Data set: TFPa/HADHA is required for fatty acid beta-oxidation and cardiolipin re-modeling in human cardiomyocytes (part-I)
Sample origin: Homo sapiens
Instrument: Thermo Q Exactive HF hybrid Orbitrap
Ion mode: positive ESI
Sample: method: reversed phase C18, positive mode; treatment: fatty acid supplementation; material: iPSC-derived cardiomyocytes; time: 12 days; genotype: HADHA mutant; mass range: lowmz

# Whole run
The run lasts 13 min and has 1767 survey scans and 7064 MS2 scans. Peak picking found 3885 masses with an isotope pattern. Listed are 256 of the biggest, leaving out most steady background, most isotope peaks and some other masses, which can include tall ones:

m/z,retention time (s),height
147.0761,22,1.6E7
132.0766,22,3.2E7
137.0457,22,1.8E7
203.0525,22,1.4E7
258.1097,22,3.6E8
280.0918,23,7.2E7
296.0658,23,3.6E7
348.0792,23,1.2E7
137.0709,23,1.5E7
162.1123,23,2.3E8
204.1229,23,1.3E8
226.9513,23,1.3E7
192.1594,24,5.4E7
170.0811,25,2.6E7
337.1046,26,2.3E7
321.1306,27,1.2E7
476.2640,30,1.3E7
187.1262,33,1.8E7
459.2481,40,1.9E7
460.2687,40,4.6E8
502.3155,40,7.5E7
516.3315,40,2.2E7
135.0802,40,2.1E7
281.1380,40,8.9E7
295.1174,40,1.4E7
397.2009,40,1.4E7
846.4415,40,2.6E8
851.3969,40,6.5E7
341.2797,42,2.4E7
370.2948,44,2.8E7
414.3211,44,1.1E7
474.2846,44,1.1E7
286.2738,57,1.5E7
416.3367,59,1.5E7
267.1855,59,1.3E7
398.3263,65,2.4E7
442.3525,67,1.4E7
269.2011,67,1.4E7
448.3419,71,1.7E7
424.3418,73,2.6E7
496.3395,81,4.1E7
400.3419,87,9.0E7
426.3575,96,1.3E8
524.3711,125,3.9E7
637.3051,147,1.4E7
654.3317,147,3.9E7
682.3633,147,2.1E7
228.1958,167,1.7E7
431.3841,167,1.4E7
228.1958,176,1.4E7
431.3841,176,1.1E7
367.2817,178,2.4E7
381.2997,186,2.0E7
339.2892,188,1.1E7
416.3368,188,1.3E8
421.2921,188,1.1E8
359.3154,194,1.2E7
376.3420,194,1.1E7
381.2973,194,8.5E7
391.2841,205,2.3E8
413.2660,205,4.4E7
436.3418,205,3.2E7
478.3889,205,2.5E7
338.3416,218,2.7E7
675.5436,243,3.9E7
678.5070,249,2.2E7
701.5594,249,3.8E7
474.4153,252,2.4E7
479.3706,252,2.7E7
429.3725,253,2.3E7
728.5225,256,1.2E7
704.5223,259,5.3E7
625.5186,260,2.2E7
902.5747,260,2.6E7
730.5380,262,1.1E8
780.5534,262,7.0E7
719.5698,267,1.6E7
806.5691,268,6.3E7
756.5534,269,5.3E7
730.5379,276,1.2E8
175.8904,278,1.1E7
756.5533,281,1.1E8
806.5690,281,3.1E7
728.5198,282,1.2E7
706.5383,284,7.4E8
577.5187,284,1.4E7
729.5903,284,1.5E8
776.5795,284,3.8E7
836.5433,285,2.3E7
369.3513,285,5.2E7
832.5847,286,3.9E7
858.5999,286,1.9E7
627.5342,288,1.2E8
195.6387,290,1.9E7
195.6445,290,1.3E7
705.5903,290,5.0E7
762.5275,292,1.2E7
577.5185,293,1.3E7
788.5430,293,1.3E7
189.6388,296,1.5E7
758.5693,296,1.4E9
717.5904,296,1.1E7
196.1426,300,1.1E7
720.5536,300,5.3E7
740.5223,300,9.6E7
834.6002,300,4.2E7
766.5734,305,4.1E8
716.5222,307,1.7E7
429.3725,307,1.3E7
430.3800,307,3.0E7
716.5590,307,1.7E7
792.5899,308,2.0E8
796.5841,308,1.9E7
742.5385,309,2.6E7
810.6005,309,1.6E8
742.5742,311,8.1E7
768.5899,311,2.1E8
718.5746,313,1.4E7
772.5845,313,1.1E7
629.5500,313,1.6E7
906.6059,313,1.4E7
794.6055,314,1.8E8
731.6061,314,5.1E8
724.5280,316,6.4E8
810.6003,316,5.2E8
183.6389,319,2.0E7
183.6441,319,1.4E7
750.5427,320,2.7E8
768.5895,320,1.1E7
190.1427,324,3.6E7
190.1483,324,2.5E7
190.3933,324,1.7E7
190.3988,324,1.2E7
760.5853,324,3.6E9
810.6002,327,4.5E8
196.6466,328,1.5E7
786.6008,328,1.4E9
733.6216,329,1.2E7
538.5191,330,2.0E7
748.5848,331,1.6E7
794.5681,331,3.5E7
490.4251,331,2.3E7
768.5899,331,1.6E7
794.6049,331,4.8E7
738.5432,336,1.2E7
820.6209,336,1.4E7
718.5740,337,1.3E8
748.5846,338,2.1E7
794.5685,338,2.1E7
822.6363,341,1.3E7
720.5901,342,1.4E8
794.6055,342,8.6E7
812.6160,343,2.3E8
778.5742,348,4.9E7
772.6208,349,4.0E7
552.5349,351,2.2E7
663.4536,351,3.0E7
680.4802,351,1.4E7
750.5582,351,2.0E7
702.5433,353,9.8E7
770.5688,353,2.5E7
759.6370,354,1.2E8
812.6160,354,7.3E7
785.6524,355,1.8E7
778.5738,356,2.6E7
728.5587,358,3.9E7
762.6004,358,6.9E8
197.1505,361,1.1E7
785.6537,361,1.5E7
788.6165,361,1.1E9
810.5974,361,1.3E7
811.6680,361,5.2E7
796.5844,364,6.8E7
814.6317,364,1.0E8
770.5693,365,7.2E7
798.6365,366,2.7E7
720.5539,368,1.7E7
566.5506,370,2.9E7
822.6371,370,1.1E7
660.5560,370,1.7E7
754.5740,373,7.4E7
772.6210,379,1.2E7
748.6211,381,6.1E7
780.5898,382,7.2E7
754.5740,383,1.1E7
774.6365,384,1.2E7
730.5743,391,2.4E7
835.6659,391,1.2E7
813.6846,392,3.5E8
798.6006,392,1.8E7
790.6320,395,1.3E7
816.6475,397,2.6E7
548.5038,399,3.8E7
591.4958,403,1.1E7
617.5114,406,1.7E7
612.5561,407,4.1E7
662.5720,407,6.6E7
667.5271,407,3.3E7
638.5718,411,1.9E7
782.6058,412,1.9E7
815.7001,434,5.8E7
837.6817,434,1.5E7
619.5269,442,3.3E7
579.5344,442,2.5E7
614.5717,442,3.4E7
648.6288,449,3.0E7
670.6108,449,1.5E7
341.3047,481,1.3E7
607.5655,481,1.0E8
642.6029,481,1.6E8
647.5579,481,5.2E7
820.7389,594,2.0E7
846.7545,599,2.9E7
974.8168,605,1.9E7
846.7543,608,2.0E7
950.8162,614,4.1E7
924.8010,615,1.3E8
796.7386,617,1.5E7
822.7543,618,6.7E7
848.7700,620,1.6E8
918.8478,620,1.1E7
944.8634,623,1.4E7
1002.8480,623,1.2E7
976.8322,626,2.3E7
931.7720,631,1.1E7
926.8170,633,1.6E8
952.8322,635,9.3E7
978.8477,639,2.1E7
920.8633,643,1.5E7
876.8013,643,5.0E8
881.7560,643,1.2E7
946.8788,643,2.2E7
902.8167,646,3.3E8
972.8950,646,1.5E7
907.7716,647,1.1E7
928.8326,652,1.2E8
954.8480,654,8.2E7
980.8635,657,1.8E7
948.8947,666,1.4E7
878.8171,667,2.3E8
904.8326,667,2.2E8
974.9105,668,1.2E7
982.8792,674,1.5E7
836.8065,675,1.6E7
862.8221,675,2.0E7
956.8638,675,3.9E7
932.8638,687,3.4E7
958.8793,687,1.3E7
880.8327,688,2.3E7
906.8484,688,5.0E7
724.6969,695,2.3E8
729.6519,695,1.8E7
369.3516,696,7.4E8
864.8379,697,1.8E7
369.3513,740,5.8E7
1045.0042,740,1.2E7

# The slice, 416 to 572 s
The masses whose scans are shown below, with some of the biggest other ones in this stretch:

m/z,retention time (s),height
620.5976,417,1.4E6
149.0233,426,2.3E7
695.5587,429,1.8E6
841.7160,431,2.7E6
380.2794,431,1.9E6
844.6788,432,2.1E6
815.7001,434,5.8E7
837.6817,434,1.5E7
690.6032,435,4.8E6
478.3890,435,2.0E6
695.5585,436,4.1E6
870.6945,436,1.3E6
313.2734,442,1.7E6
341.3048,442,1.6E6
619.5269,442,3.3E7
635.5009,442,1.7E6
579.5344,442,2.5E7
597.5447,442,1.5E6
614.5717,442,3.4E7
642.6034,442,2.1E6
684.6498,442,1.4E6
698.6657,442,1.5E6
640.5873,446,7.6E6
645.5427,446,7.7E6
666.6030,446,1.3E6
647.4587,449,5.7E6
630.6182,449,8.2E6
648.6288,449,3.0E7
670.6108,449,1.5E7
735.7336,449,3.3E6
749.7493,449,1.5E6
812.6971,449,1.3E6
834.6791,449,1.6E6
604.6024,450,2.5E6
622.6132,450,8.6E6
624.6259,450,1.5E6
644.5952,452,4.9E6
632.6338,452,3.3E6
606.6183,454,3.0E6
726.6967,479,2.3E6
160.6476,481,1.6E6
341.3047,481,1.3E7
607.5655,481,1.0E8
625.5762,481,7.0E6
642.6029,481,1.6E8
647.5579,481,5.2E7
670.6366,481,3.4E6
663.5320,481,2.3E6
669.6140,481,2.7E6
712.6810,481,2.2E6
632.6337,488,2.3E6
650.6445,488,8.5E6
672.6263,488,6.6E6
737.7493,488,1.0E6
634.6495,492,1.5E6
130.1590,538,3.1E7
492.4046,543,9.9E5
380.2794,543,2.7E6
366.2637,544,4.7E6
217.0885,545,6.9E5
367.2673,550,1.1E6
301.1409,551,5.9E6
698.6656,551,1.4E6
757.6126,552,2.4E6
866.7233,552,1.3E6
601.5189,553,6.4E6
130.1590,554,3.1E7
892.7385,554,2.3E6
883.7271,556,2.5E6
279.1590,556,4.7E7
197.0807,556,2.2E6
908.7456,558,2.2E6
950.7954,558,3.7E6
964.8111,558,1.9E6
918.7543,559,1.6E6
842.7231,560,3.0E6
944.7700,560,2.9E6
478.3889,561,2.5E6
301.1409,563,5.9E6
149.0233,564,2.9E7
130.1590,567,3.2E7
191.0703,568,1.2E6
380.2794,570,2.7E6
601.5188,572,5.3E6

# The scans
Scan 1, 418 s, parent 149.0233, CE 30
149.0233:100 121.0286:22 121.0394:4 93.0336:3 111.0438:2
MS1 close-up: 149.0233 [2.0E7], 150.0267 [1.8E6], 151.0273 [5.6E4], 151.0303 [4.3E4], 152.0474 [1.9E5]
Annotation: Composition C8H5O3+; not identified further. Confidence 1.00.
Peaks: 149.0233 precursor; 121.0286 C7H5O2+; 93.0336 C6H5O+

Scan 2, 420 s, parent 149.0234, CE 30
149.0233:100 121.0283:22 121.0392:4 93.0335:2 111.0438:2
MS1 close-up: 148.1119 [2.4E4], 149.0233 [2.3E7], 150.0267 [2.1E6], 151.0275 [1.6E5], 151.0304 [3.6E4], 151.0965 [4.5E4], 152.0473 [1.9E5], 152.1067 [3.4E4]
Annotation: Composition C8H5O3+; not identified further. Confidence 1.00.
Peaks: 149.0233 precursor; 121.0283 C7H5O2+; 93.0335 C6H5O+

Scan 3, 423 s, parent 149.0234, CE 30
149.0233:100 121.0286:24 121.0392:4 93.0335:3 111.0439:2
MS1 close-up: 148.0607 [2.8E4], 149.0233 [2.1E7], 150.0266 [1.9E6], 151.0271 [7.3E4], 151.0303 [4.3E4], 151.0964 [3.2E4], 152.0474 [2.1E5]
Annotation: Composition C8H5O3+; not identified further. Confidence 1.00.
Peaks: 149.0233 precursor; 121.0286 C7H5O2+; 93.0335 C6H5O+

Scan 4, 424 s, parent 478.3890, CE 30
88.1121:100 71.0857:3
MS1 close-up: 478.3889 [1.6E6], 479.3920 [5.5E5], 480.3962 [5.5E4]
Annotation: Composition C29H52NO4+; not identified further. Confidence 0.94.
Peaks: 88.1121 C5H14N+

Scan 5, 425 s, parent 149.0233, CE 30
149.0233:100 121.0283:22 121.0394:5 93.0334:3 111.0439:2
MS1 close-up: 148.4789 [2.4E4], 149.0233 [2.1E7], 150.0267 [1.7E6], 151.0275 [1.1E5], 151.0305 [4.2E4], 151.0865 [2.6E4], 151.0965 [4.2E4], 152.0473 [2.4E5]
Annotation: Composition C8H5O3+; not identified further. Confidence 1.00.
Peaks: 149.0233 precursor; 121.0283 C7H5O2+; 93.0334 C6H5O+

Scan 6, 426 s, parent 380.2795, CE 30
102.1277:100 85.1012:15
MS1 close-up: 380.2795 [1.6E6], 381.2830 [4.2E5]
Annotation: Composition C22H38NO4+; not identified further. Confidence 0.92.
Peaks: 102.1277 C6H16N+; 85.1012 C6H13+

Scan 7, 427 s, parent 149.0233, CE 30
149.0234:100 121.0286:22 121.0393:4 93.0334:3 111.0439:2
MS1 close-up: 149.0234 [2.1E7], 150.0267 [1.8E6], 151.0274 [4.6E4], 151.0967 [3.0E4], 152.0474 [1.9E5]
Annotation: Composition C8H5O3+; not identified further. Confidence 1.00.
Peaks: 149.0234 precursor; 121.0286 C7H5O2+; 93.0334 C6H5O+

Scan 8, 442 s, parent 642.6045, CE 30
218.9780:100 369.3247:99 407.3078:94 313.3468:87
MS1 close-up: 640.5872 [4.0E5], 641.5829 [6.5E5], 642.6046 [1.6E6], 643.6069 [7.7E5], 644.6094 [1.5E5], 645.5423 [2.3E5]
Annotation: Ion formula probably C39H80NO5+. Some main peaks are unassigned, so the spectrum may be mixed.

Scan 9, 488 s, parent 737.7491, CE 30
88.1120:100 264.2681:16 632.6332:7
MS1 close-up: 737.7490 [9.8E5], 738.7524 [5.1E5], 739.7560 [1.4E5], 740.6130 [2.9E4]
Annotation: Candidate ion formulas, none certain: C47H97N2O3+ 0.89. If right, neutral C47H96N2O3, [M+H]+. If C47H97N2O3+: assigned ions: 264.2681 C18H34N+, 88.1120 C5H14N+.

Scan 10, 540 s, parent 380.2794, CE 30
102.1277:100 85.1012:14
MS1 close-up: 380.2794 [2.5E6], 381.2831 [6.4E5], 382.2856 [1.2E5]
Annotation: Ion formula probably C22H38NO4+. Confidence 0.82.
Peaks: 102.1277 C6H16N+; 85.1012 C6H13+

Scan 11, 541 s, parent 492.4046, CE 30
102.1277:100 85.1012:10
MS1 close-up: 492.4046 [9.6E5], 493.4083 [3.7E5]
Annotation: Ion formula probably C30H54NO4+. Confidence 0.72.
Peaks: 102.1277 C6H16N+; 85.1012 C6H13+

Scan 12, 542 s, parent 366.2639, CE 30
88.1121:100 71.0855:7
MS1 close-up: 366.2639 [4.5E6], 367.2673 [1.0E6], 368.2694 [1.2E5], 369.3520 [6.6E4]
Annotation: Ion formula probably C21H36NO4+. Confidence 0.74.
Peaks: 88.1121 C5H14N+; 71.0855 C5H11+

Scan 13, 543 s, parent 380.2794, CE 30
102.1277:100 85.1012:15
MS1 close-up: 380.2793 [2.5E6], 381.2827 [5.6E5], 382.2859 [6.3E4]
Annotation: Ion formula probably C22H38NO4+. Confidence 0.82.
Peaks: 102.1277 C6H16N+; 85.1012 C6H13+

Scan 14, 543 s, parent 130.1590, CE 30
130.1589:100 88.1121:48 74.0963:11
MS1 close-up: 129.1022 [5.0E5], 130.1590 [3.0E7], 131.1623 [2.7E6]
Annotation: Composition C8H20N+; not identified further. Confidence 1.00.
Peaks: 130.1589 precursor; 88.1121 C5H14N+; 74.0963 C4H12N+

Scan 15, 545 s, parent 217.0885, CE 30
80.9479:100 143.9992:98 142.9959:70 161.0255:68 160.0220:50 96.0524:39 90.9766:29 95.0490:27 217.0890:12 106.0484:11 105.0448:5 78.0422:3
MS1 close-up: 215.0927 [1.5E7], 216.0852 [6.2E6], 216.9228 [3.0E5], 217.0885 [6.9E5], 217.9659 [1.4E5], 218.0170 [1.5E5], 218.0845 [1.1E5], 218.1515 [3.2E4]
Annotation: Mass differences fit C4H8 to 161.0255. Fragments with one fitting formula: 95.0490 C6H7O+.

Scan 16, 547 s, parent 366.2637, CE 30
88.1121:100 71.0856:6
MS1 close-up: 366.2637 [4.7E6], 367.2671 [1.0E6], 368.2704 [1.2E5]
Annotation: Ion formula probably C21H36NO4+. Confidence 0.74.
Peaks: 88.1121 C5H14N+; 71.0856 C5H11+

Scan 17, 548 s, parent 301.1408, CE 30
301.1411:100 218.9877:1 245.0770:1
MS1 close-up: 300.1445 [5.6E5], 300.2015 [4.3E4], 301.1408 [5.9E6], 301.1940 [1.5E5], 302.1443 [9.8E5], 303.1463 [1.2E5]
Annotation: Composition C16H22NaO4+; not identified further. A better scan would help confirm this.

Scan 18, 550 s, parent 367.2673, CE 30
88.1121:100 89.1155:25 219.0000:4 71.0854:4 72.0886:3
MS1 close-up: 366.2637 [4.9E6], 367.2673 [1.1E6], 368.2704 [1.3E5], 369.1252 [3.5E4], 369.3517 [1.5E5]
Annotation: Composition C21H36NO4+; not identified further. The selected precursor is its M+1 isotope peak. Confidence 0.90.

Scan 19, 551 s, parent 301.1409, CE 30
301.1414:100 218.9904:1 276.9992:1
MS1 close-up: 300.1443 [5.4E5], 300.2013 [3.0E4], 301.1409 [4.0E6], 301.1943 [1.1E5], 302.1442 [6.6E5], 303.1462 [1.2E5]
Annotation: Composition C16H22NaO4+; not identified further. A better scan would help confirm this.

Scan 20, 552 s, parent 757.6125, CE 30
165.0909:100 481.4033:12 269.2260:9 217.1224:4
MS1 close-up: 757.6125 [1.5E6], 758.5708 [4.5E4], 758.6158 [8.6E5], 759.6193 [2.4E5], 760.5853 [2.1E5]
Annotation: Candidate ion formulas, none certain: C51H81O4+ 0.82. If right, neutral C51H80O4, [M+H]+. If C51H81O4+: assigned product ions: 481.4033 C33H53O2+, 269.2260 C20H29+, 165.0909 C10H13O2+.

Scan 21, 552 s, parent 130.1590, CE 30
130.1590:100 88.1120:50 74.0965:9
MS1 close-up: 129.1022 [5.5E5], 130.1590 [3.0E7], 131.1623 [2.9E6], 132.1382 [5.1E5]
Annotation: Composition C8H20N+; not identified further. Confidence 1.00. Class: Organonitrogen compounds.
Peaks: 130.1590 precursor; 88.1120 C5H14N+; 74.0965 C4H12N+

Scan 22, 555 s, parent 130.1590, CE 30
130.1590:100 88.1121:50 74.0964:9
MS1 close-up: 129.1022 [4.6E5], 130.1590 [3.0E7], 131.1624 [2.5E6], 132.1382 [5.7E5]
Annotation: Composition C8H20N+; not identified further. Confidence 1.00. Class: Organonitrogen compounds.
Peaks: 130.1590 precursor; 88.1121 C5H14N+; 74.0964 C4H12N+

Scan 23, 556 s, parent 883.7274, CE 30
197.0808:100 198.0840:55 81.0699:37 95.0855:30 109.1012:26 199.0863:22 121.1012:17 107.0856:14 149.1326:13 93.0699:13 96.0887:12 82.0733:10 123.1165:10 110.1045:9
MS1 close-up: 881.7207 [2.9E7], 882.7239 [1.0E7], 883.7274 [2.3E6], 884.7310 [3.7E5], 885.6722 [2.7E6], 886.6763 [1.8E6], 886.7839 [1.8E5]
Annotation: Fragments with one fitting formula: 149.1326 C11H17+, 123.1165 C9H15+, 121.1012 C9H13+, 109.1012 C8H13+, 107.0856 C8H11+, 95.0855 C7H11+, 93.0699 C7H9+, 81.0699 C6H9+.

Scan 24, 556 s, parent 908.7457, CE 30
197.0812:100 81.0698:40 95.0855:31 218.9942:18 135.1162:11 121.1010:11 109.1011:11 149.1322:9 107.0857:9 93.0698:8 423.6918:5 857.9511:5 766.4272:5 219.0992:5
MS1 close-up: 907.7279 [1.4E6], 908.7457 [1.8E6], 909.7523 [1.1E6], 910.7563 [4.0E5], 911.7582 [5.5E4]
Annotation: Fragments with one fitting formula: 149.1322 C11H17+, 121.1010 C9H13+, 109.1011 C8H13+, 107.0857 C8H11+, 95.0855 C7H11+, 93.0698 C7H9+, 81.0698 C6H9+.

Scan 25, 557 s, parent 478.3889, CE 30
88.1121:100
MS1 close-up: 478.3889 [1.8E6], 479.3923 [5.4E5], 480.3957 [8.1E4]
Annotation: Composition C29H52NO4+; not identified further. Confidence 0.91. Class: Steroids and steroid derivatives. A better scan would help confirm this.
Peaks: 88.1121 C5H14N+

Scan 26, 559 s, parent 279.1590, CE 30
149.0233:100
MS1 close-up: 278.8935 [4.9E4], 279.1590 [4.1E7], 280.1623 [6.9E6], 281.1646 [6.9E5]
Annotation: Tentatively Dibutyl phthalate, CCCCOC(=O)c1ccccc1C(=O)OCCCC or a related isomer (C16H22O4, [M+H]+). Confidence 0.59.
Possible structures for C16H22O4 [M+H]+ (probability): Dibutyl phthalate, CCCCOC(=O)c1ccccc1C(=O)OCCCC 0.44; Diisobutyl phthalate, CC(C)COC(=O)c1ccccc1C(=O)OCC(C)C 0.05; Octyl hydrogen phthalate, CCCCCCCCOC(=O)c1ccccc1C(=O)O 0.05; not listed 0.46
Peaks: 149.0233 C8H5O3+

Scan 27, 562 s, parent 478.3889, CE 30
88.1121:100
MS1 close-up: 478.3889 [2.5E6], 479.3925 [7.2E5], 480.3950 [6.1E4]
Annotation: Ion formula probably C29H52NO4+. Confidence 0.81.
Peaks: 88.1121 C5H14N+

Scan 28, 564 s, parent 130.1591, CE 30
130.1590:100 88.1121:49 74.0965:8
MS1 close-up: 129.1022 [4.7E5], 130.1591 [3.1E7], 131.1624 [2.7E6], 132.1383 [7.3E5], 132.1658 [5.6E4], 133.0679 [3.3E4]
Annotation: Composition C8H20N+; not identified further. Confidence 1.00. Class: Organonitrogen compounds.
Peaks: 130.1590 precursor; 88.1121 C5H14N+; 74.0965 C4H12N+

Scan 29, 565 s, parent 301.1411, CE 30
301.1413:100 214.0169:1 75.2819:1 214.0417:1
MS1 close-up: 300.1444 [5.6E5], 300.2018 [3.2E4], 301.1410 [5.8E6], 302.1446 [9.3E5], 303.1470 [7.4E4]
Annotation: Composition C16H22NaO4+; not identified further. This ion alone may not settle the call.

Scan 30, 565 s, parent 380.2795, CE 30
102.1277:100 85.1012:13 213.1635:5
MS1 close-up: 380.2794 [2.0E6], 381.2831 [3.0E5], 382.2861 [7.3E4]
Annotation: Composition C22H38NO4+; not identified further. Confidence 0.93.
Peaks: 102.1277 C6H16N+; 85.1012 C6H13+

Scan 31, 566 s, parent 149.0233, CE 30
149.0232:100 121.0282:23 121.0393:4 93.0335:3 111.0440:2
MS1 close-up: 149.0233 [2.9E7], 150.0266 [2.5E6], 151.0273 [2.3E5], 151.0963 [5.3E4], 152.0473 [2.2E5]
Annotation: Composition C8H5O3+; not identified further. Confidence 1.00.
Peaks: 149.0232 precursor; 121.0282 C7H5O2+; 93.0335 C6H5O+

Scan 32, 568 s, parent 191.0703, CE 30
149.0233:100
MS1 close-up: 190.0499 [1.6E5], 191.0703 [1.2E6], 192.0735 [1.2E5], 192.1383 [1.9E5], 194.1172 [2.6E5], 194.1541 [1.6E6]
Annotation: Composition C11H11O3+; not identified further. Confidence 0.99.
Possible structures for C11H12O4 [M+H-H2O]+ (probability): 2-propoxycarbonylbenzoic acid, CCCOC(=O)c1ccccc1C(=O)O 0.40; not listed 0.60
Peaks: 149.0233 C8H5O3+

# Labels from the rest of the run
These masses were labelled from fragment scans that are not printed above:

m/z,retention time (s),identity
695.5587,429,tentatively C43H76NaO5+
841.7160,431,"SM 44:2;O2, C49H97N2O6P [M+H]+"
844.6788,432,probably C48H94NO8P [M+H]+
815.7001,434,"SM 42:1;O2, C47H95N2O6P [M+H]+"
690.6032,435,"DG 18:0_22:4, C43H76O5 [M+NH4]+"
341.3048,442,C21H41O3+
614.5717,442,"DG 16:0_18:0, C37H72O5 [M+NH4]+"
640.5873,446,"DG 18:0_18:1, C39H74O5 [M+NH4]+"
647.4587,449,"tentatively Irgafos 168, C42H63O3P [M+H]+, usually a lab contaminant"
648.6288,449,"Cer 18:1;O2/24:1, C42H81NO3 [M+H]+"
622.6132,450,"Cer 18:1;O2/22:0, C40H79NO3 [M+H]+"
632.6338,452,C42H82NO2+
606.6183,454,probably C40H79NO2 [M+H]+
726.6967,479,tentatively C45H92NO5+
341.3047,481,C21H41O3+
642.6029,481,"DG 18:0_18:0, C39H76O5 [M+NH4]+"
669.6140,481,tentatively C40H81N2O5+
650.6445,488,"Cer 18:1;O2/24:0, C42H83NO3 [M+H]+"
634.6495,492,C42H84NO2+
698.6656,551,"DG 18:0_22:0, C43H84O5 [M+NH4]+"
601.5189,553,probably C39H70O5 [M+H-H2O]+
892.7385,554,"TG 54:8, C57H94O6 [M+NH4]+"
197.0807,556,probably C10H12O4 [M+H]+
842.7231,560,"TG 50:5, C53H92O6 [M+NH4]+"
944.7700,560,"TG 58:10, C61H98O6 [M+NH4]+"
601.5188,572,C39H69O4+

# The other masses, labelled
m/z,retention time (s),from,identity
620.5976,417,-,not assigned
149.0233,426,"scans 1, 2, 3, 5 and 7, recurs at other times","C8H5O3+ (perhaps background, or a peak's tail)"
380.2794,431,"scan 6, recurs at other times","C22H38NO4+ (perhaps background, or a peak's tail)"
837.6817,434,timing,probably [M+Na]+ of the molecule that gives 815.7001 (SM 42:1;O2)
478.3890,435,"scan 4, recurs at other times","C29H52NO4+ (perhaps background, or a peak's tail)"
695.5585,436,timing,probably [M+Na]+ of the molecule that gives 690.6032 (DG 18:0_22:4)
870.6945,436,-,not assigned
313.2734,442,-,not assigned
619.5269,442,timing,probably [M+Na]+ of the molecule that gives 614.5717 (DG 16:0_18:0)
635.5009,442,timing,probably [M+K]+ of the molecule that gives 614.5717 (DG 16:0_18:0)
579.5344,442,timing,probably [M+H-H2O]+ of the molecule that gives 614.5717 (DG 16:0_18:0)
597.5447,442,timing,probably [M+H]+ of the molecule that gives 614.5717 (DG 16:0_18:0)
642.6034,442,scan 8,tentatively C39H80NO5+ (the spectrum may be mixed)
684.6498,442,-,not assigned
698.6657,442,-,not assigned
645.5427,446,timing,probably [M+Na]+ of the molecule that gives 640.5873 (DG 18:0_18:1)
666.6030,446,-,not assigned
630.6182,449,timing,probably [M+H-H2O]+ of the molecule that gives 648.6288 (Cer 18:1;O2/24:1)
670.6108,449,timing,probably [M+Na]+ of the molecule that gives 648.6288 (Cer 18:1;O2/24:1)
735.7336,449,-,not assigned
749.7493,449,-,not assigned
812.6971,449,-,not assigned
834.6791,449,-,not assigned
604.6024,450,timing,probably [M+H-H2O]+ of the molecule that gives 622.6132 (Cer 18:1;O2/22:0)
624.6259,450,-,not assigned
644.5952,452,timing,probably [M+Na]+ of the molecule that gives 622.6132 (Cer 18:1;O2/22:0)
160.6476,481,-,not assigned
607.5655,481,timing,probably [M+H-H2O]+ of the molecule that gives 642.6029 (DG 18:0_18:0)
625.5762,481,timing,probably [M+H]+ of the molecule that gives 642.6029 (DG 18:0_18:0)
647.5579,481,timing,probably [M+Na]+ of the molecule that gives 642.6029 (DG 18:0_18:0)
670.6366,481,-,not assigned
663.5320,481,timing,probably [M+K]+ of the molecule that gives 642.6029 (DG 18:0_18:0)
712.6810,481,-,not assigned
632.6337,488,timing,probably [M+H-H2O]+ of the molecule that gives 650.6445 (Cer 18:1;O2/24:0)
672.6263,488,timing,probably [M+Na]+ of the molecule that gives 650.6445 (Cer 18:1;O2/24:0)
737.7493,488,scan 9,not assigned
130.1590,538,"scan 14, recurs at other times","C8H20N+ (perhaps background, or a peak's tail)"
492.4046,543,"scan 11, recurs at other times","tentatively C30H54NO4+ (perhaps background, or a peak's tail)"
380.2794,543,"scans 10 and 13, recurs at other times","tentatively C22H38NO4+ (perhaps background, or a peak's tail)"
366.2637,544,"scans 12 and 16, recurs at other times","tentatively C21H36NO4+ (perhaps background, or a peak's tail)"
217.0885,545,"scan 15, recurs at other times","not assigned (perhaps background, or a peak's tail)"
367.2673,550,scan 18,perhaps an isotope peak of C21H36NO4+
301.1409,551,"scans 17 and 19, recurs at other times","probably C16H22NaO4+ (perhaps background, or a peak's tail)"
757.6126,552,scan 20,not assigned
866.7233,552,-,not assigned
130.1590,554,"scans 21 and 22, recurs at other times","C8H20N+ (perhaps background, or a peak's tail)"
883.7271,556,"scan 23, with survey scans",probably an isotope peak of 880.7176
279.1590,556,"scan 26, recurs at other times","tentatively Dibutyl phthalate or an isomer, C16H22O4 [M+H]+, usually a lab contaminant (perhaps background, or a peak's tail)"
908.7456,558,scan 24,not assigned
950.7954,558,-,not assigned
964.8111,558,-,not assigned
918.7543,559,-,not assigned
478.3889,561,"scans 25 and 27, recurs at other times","probably C29H52NO4+ (perhaps background, or a peak's tail)"
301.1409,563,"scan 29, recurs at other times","probably C16H22NaO4+ (perhaps background, or a peak's tail)"
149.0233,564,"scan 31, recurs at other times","C8H5O3+ (perhaps background, or a peak's tail)"
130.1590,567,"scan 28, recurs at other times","C8H20N+ (perhaps background, or a peak's tail)"
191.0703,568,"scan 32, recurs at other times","C11H11O3+ (perhaps background, or a peak's tail)"
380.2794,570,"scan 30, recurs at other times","C22H38NO4+ (perhaps background, or a peak's tail)"

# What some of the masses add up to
- At 434 s, 2 masses probably come from one molecule, SM 42:1;O2 (C47H95N2O6P): 815.7001 [M+H]+ and 837.6817 [M+Na]+.
- At 435 s, 2 masses probably come from one molecule, DG 18:0_22:4 (C43H76O5): 690.6032 [M+NH4]+ and 695.5585 [M+Na]+.
- At 442 s, 5 masses probably come from one molecule, DG 16:0_18:0 (C37H72O5): 614.5717 [M+NH4]+, 597.5447 [M+H]+, 619.5269 [M+Na]+, 635.5009 [M+K]+ and 579.5344 [M+H-H2O]+.
- At 446 s, 2 masses probably come from one molecule, DG 18:0_18:1 (C39H74O5): 640.5873 [M+NH4]+ and 645.5427 [M+Na]+.
- At 449 s, 3 masses probably come from one molecule, Cer 18:1;O2/24:1 (C42H81NO3): 648.6288 [M+H]+, 670.6108 [M+Na]+ and 630.6182 [M+H-H2O]+.
- At 450 s, 3 masses probably come from one molecule, Cer 18:1;O2/22:0 (C40H79NO3): 622.6132 [M+H]+, 644.5952 [M+Na]+ and 604.6024 [M+H-H2O]+.
- At 481 s, 5 masses probably come from one molecule, DG 18:0_18:0 (C39H76O5): 642.6029 [M+NH4]+, 625.5762 [M+H]+, 647.5579 [M+Na]+, 663.5320 [M+K]+ and 607.5655 [M+H-H2O]+.
- At 488 s, 3 masses probably come from one molecule, Cer 18:1;O2/24:0 (C42H83NO3): 650.6445 [M+H]+, 672.6263 [M+Na]+ and 632.6337 [M+H-H2O]+.